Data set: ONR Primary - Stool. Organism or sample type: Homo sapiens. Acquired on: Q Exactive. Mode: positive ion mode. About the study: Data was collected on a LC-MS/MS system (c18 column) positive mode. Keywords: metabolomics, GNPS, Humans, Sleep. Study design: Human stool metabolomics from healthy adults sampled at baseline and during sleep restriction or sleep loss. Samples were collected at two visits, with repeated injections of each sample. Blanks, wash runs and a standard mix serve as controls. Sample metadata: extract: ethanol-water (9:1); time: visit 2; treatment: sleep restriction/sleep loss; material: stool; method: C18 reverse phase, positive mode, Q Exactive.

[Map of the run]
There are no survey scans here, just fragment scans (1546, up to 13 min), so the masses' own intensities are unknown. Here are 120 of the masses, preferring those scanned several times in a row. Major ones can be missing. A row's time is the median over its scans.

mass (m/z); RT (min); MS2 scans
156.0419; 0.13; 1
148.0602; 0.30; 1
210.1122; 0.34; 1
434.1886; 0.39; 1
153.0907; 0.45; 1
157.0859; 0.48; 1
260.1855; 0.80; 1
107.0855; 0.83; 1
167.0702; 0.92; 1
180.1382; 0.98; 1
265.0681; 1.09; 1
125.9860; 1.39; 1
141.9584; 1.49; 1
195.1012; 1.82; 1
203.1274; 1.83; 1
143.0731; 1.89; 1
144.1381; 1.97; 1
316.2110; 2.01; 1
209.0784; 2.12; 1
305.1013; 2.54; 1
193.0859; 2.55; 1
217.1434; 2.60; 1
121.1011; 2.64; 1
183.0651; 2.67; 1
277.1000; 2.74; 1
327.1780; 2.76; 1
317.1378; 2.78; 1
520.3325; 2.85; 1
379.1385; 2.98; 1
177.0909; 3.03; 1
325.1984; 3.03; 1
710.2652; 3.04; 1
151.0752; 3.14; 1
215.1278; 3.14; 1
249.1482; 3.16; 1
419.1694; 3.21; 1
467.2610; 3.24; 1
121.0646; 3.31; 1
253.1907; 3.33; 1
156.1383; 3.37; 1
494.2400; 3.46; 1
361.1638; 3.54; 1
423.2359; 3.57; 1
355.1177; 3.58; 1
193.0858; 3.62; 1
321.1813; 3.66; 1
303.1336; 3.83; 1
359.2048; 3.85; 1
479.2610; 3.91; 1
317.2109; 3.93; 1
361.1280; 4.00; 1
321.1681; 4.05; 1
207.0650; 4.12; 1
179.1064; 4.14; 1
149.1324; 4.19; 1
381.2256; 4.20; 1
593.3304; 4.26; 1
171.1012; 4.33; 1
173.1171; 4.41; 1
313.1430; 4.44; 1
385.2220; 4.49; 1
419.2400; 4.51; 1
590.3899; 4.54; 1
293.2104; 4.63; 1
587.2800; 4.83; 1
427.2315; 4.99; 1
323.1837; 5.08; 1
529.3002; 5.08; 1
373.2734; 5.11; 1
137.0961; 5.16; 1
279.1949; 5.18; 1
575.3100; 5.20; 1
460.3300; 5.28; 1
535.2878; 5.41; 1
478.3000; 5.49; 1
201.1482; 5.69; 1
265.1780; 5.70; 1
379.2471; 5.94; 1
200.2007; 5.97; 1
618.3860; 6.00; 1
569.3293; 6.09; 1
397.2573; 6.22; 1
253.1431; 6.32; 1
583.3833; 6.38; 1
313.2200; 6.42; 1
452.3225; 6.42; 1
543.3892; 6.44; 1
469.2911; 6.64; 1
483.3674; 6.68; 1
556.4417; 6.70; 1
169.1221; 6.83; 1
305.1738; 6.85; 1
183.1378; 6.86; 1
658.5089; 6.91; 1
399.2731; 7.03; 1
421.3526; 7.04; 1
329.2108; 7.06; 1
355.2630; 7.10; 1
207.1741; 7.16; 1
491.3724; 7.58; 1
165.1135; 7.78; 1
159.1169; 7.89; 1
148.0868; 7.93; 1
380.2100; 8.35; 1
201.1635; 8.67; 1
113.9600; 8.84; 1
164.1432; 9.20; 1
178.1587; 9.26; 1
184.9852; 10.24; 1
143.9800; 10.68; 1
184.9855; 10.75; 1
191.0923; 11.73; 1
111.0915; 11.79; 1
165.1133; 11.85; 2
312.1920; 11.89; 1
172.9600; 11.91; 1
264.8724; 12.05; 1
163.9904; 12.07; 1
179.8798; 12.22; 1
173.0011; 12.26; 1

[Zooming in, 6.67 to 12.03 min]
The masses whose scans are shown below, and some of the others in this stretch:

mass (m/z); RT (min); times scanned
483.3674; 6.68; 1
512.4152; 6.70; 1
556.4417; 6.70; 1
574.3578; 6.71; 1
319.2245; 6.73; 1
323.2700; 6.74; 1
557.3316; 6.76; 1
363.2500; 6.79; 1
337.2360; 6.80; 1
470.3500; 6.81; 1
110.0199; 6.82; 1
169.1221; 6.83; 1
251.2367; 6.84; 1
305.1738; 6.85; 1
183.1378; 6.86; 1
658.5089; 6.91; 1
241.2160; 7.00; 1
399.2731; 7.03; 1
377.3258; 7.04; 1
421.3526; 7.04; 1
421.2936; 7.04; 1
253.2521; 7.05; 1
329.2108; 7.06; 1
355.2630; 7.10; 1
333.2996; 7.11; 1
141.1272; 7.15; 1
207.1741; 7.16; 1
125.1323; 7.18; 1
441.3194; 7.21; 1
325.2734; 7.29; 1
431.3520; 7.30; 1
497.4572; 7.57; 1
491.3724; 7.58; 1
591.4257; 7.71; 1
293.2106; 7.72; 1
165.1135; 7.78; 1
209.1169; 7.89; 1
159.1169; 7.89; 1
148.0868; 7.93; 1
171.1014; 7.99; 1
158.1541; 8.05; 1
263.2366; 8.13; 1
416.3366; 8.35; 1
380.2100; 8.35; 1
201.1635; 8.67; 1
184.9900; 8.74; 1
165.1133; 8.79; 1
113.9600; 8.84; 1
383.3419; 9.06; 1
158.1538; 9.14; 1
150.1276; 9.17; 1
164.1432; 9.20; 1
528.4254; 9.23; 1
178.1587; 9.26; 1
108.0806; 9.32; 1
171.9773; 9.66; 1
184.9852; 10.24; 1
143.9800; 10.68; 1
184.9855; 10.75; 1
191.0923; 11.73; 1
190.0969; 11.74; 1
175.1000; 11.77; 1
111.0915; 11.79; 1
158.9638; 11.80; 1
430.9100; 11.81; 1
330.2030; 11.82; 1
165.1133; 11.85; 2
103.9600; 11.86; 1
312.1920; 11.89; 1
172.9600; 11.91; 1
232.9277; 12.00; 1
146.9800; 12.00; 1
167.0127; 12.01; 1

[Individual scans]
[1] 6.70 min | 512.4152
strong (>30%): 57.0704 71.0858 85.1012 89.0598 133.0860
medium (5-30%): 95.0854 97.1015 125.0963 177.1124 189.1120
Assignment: Likely formula C26H54O8 ([M+NH4]+, ion C26H58NO8+). Confidence 0.94. Likely class: Organooxygen compounds.
Assigned peaks: 57.0704 C4H9+; 71.0858 C5H11+; 85.1012 C6H13+; 89.0598 C4H9O2+; 95.0854 C7H11+; 97.1015 C7H13+; 125.0963 C8H13O+; 133.0860 C6H13O3+; 177.1124 C8H17O4+; 189.1120 C9H17O4+
Structure candidates for C26H54O8 [M+NH4]+, most likely first: Dodecylheptaglycol, CCCCCCCCCCCCOCCOCCOCCOCCOCCOCCOCCO, p=0.53; something else, p=0.47

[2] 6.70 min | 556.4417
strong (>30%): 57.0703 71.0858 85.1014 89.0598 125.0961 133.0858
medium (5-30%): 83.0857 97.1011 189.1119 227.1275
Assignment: Likely formula C28H58O9 ([M+NH4]+, ion C28H62NO9+). Confidence 0.93. Likely class: Organooxygen compounds.
Assigned peaks: 57.0703 C4H9+; 71.0858 C5H11+; 83.0857 C6H11+; 85.1014 C6H13+; 89.0598 C4H9O2+; 97.1011 C7H13+; 125.0961 C8H13O+; 133.0858 C6H13O3+; 189.1119 C9H17O4+; 227.1275 C12H19O4+
Structure candidates for C28H58O9 [M+NH4]+, most likely first: Octaethylene glycol monododecyl ether, CCCCCCCCCCCCOCCOCCOCCOCCOCCOCCOCCOCCO, p=0.47; CCCCCCOCCOCCOCCOCCOCCOCCOCCOCCOCCCCCC, p=0.03; something else, p=0.50

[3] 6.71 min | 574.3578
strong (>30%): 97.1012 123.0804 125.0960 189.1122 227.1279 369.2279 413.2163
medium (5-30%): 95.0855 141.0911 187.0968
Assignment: The ion is C29H52NO10+. Confidence 0.99.
Assigned peaks: 95.0855 C7H11+; 97.1012 C7H13+; 123.0804 C8H11O+; 125.0960 C8H13O+; 141.0911 C8H13O2+; 187.0968 C9H15O4+; 189.1122 C9H17O4+; 227.1279 C12H19O4+; 369.2279 C20H33O6+; 413.2163 C21H33O8+

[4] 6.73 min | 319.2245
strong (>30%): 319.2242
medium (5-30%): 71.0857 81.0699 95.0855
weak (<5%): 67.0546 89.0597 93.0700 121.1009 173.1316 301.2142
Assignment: The ion is C18H32NaO3+. This ion alone may not settle the call. Confidence 0.93.
Assigned peaks: 67.0546 C5H7+; 71.0857 C5H11+; 81.0699 C6H9+; 93.0700 C7H9+; 95.0855 C7H11+; 121.1009 C9H13+; 173.1316 C13H17+; 301.2142 C18H30NaO2+ (loss of H2O); 319.2242 C18H32NaO3+ (precursor)

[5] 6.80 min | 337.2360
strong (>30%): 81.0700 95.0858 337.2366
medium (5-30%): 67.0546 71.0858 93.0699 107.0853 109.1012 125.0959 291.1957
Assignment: The ion is C20H33O4+. Confidence 0.98.
Assigned peaks: 67.0546 C5H7+; 71.0858 C5H11+; 81.0700 C6H9+; 93.0699 C7H9+; 95.0858 C7H11+; 107.0853 C8H11+; 109.1012 C8H13+; 125.0959 C8H13O+; 291.1957 C18H27O3+ (loss of C2H6O); 337.2366 C20H33O4+ (precursor)

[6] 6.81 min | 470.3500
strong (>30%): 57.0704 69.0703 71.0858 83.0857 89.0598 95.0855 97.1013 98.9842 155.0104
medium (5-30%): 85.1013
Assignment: Small ions: 97.1013 C7H13+, 95.0855 C7H11+, 89.0598 C4H9O2+, 85.1013 C6H13+, 83.0857 C6H11+, 71.0858 C5H11+, 69.0703 C5H9+, 57.0704 C4H9+. Possible markers: 89.0598 (polyethylene glycol unit).

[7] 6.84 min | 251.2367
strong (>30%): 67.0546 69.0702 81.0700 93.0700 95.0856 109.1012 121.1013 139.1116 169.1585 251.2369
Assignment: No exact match. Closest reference: FA 18:1 ([M+H-H2O]+ 265.2526), shifted by -14.0157 (-CH2). Ion formula C17H31O+. Treat the relationship as a lead only.
Assigned peaks: 67.0546 C5H7+; 69.0702 C5H9+; 81.0700 C6H9+; 93.0700 C7H9+; 95.0856 C7H11+; 109.1012 C8H13+; 121.1013 C9H13+; 139.1116 C9H15O+; 251.2369 C17H31O+ (precursor)

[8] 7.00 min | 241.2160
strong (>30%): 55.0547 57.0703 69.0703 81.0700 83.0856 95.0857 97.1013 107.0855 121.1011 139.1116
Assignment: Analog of FA 14:1; mass difference +14.0157, +CH2. That gives C15H28O2 ([M+H]+). Suggests one more CH2 (methylated form or homolog).
Assigned peaks: 55.0547 C4H7+; 57.0703 C4H9+; 69.0703 C5H9+; 81.0700 C6H9+; 83.0856 C6H11+; 95.0857 C7H11+; 97.1013 C7H13+; 107.0855 C8H11+; 121.1011 C9H13+; 139.1116 C9H15O+

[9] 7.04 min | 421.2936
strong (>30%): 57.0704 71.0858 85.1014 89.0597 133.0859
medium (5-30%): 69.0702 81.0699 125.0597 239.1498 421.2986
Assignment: Ion formula probably C23H42NaO5+. Confidence 0.76.
Assigned peaks: 57.0704 C4H9+; 69.0702 C5H9+; 71.0858 C5H11+; 81.0699 C6H9+; 85.1014 C6H13+; 125.0597 C7H9O2+

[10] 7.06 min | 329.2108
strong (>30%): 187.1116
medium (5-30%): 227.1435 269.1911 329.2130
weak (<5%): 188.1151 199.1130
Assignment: Likely formula C21H28O3 ([M+H]+, ion C21H29O3+). Confidence 0.97. Likely class: Prenol lipids.
Assigned peaks: 187.1116 C13H15O+; 227.1435 C16H19O+; 329.2130 C21H29O3+ (precursor)
Structure candidates for C21H28O3 [M+H]+, most likely first: methyl 7-oxodehydroabietate, COC(=O)C1(C)CCCC2(C)c3ccc(C(C)C)cc3C(=O)CC12, p=0.49; COC(=O)C1(C)CCCC2(C)c3cc(O)c(C(C)C)cc3C=CC12, p=0.14; C=C(C)c1cc(O)cc2c1CCC1C(C)(C(=O)OC)CCCC21C, p=0.06; something else, p=0.31

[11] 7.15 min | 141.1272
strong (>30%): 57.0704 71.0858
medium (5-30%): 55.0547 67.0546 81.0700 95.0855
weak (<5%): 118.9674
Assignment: The ion is C9H17O+. Confidence 1.00.
Assigned peaks: 55.0547 C4H7+ (loss of C5H10O); 57.0704 C4H9+ (loss of C5H8O); 67.0546 C5H7+ (loss of C4H10O); 71.0858 C5H11+ (loss of C4H6O); 81.0700 C6H9+ (loss of C3H8O); 95.0855 C7H11+ (loss of C2H6O)

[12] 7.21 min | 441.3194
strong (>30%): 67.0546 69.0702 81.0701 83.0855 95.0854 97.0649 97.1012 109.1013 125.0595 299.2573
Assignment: Ion formula probably C25H45O6+. Confidence 0.56.
Assigned peaks: 67.0546 C5H7+; 69.0702 C5H9+; 81.0701 C6H9+; 83.0855 C6H11+; 95.0854 C7H11+; 97.0649 C6H9O+; 97.1012 C7H13+; 109.1013 C8H13+; 125.0595 C7H9O2+; 299.2573 C18H35O3+

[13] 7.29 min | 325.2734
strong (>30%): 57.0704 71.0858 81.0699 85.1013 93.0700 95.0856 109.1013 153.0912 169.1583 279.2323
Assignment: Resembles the [M+H-H2O]+ spectrum of 8-hydroxy-8-(3-octyloxiran-2-yl)octanoic acid (CCCCCCCCC1OC1C(O)CCCCCCC(=O)O, m/z 297.2424); the precursor differs by +C2H4. Ion formula C20H37O3+. The scaffold is a hypothesis.
Assigned peaks: 57.0704 C4H9+; 71.0858 C5H11+; 81.0699 C6H9+; 85.1013 C6H13+; 93.0700 C7H9+; 95.0856 C7H11+; 109.1013 C8H13+; 169.1583 C11H21O+; 279.2323 C18H31O2+ (loss of C2H6O)

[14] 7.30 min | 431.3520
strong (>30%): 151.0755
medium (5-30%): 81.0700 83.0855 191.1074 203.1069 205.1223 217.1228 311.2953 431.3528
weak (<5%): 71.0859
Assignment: The ion is C28H47O3+. Confidence 1.00. Likely class: Prenol lipids.
Assigned peaks: 71.0859 C5H11+; 81.0700 C6H9+; 83.0855 C6H11+; 151.0755 C9H11O2+; 191.1074 C12H15O2+; 203.1069 C13H15O2+; 205.1223 C13H17O2+; 217.1228 C14H17O2+; 311.2953 C20H39O2+; 431.3528 C28H47O3+ (precursor)

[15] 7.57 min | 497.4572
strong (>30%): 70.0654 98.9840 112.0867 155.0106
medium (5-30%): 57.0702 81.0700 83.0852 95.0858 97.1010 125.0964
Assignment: Small ions: 125.0964 C8H13O+, 112.0867 C5H10N3+, 97.1010 C7H13+, 95.0858 C7H11+, 83.0852 C6H11+, 81.0700 C6H9+, 70.0654 C4H8N+, 57.0702 C4H9+. Possible markers: 70.0654 (proline immonium).

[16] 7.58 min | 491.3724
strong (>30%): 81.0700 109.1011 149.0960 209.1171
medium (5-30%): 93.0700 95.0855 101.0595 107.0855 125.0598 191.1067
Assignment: The ion is C30H51O5+. Confidence 1.00.
Assigned peaks: 81.0700 C6H9+; 93.0700 C7H9+; 95.0855 C7H11+; 101.0595 C5H9O2+; 107.0855 C8H11+; 109.1011 C8H13+; 125.0598 C7H9O2+; 149.0960 C10H13O+; 191.1067 C12H15O2+; 209.1171 C12H17O3+

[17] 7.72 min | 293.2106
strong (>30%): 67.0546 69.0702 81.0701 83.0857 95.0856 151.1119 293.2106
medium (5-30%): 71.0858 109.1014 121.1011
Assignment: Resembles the [M+H-H2O]+ spectrum of FA 18:2;O (m/z 279.2319); the precursor differs by +O -H2. Ion formula C18H29O3+. The formula is firmer than the structure.
Assigned peaks: 67.0546 C5H7+; 69.0702 C5H9+; 71.0858 C5H11+; 81.0701 C6H9+; 83.0857 C6H11+; 95.0856 C7H11+; 109.1014 C8H13+; 121.1011 C9H13+; 151.1119 C10H15O+; 293.2106 C18H29O3+ (precursor)

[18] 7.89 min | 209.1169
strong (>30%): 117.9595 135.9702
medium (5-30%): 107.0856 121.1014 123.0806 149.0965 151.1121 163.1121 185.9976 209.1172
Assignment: Ion formula probably C12H17O3+. The call may need more than this one scan. Some main peaks are unassigned, so the spectrum may be mixed.

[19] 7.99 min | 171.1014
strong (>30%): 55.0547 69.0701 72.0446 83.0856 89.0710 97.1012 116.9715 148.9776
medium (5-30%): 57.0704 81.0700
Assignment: The ion is C9H15O3+. Confidence 1.00. Likely class: Lactones.
Assigned peaks: 55.0547 C4H7+; 57.0704 C4H9+; 69.0701 C5H9+; 81.0700 C6H9+ (loss of C3H6O3); 83.0856 C6H11+ (loss of C3H4O3); 97.1012 C7H13+ (loss of C2H2O3)

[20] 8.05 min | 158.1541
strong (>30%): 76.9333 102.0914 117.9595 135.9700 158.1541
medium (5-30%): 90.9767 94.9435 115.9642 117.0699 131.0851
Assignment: Ion formula probably C9H20NO+. Some main peaks are unassigned, so the spectrum may be mixed.

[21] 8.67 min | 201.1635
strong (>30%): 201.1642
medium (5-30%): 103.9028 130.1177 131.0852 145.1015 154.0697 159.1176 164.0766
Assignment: The ion is C15H21+. Confidence 0.99.
Assigned peaks: 131.0852 C10H11+ (loss of C5H10); 145.1015 C11H13+ (loss of C4H8); 159.1176 C12H15+ (loss of C3H6); 201.1642 C15H21+ (precursor)

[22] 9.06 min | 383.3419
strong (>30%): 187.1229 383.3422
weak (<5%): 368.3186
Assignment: The ion is C26H43N2+. Confidence 1.00.
Assigned peaks: 187.1229 C12H15N2+; 368.3186 C25H40N2+•; 383.3422 C26H43N2+ (precursor)

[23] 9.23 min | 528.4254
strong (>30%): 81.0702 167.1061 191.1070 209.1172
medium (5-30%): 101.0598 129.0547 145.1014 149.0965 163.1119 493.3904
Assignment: The ion is C30H58NO6+. Confidence 0.98.
Assigned peaks: 81.0702 C6H9+; 101.0598 C5H9O2+; 129.0547 C6H9O3+; 145.1014 C11H13+; 149.0965 C10H13O+; 163.1119 C11H15O+; 167.1061 C10H15O2+; 191.1070 C12H15O2+; 209.1172 C12H17O3+; 493.3904 C30H53O5+ (loss of H2O + NH3)

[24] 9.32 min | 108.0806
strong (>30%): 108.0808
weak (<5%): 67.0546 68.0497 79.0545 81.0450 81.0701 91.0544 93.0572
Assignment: The ion is C7H10N+. Confidence 1.00.
Assigned peaks: 67.0546 C5H7+ (loss of C2H3N); 68.0497 C4H6N+ (loss of C3H4); 79.0545 C6H7+ (loss of CH3N); 81.0701 C6H9+ (loss of HCN); 91.0544 C7H7+ (loss of NH3); 93.0572 C6H7N+•; 108.0808 C7H10N+ (precursor)

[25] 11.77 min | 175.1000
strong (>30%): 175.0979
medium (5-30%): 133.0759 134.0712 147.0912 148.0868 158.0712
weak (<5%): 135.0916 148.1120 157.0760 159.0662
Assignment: The ion is C9H11N4+. Confidence 0.91.
Assigned peaks: 133.0759 C8H9N2+ (loss of CH2N2); 134.0712 C7H8N3+ (loss of C2H3N); 135.0916 C8H11N2+ (loss of CN2); 148.0868 C8H10N3+ (loss of HCN); 158.0712 C9H8N3+ (loss of NH3); 159.0662 C8H7N4+ (loss of CH4); 175.0979 C9H11N4+ (precursor)

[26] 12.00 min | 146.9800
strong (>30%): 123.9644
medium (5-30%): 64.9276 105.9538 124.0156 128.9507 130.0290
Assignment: Reads as inorganic or metal-containing ion. Confidence 0.80.

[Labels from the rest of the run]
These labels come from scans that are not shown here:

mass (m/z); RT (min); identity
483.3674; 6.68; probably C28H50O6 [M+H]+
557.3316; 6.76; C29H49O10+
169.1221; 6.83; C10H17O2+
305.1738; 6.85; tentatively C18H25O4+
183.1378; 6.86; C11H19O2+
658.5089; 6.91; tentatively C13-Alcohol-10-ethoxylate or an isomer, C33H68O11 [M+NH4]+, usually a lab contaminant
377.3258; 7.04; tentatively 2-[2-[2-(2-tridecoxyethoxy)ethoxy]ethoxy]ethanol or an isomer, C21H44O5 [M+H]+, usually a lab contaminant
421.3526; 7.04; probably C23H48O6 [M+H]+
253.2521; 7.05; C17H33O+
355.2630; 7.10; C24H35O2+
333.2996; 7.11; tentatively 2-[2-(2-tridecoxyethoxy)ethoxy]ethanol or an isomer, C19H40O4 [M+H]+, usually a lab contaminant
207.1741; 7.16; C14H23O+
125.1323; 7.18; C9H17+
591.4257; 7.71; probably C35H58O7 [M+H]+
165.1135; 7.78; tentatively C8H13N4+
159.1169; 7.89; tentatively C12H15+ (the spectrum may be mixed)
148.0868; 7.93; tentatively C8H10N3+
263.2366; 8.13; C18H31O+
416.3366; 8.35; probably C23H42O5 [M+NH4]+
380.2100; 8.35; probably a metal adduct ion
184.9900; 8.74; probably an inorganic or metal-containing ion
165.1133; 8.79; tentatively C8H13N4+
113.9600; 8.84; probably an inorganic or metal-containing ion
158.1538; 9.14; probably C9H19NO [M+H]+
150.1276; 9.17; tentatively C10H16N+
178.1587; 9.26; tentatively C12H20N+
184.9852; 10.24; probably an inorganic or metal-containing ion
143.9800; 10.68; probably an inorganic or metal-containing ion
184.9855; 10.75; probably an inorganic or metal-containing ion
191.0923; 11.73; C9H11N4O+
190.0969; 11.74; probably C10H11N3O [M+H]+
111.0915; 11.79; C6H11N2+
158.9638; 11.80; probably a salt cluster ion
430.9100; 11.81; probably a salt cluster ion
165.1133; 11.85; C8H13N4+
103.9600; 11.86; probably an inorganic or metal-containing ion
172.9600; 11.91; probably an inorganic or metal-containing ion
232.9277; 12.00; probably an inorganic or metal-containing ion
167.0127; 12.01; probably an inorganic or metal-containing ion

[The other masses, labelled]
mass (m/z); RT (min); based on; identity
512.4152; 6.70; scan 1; probably C26H54O8 [M+NH4]+
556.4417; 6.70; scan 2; probably C28H58O9 [M+NH4]+
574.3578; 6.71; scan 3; C29H52NO10+
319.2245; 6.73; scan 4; probably C18H32NaO3+
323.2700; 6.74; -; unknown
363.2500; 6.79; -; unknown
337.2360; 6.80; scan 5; C20H33O4+
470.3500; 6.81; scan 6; unknown
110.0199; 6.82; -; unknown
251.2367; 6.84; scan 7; C17H31O+
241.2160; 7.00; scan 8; probably C15H28O2 [M+H]+
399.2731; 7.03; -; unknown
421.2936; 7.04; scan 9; tentatively C23H42NaO5+
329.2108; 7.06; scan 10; probably C21H28O3 [M+H]+
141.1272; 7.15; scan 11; C9H17O+
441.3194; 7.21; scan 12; tentatively C25H45O6+
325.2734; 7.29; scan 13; C20H37O3+
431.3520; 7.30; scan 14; C28H47O3+
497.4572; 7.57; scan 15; unknown
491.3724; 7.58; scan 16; C30H51O5+
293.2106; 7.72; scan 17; C18H29O3+
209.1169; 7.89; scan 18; tentatively C12H17O3+ (the spectrum may be mixed)
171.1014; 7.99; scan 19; C9H15O3+
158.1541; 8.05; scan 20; tentatively C9H20NO+ (the spectrum may be mixed)
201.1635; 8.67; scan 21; C15H21+
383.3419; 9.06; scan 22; C26H43N2+
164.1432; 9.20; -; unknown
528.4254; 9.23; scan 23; C30H58NO6+
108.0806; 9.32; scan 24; C7H10N+
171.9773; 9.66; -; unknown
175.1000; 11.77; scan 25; C9H11N4+
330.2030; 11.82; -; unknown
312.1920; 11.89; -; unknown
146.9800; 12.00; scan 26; probably an inorganic or metal-containing ion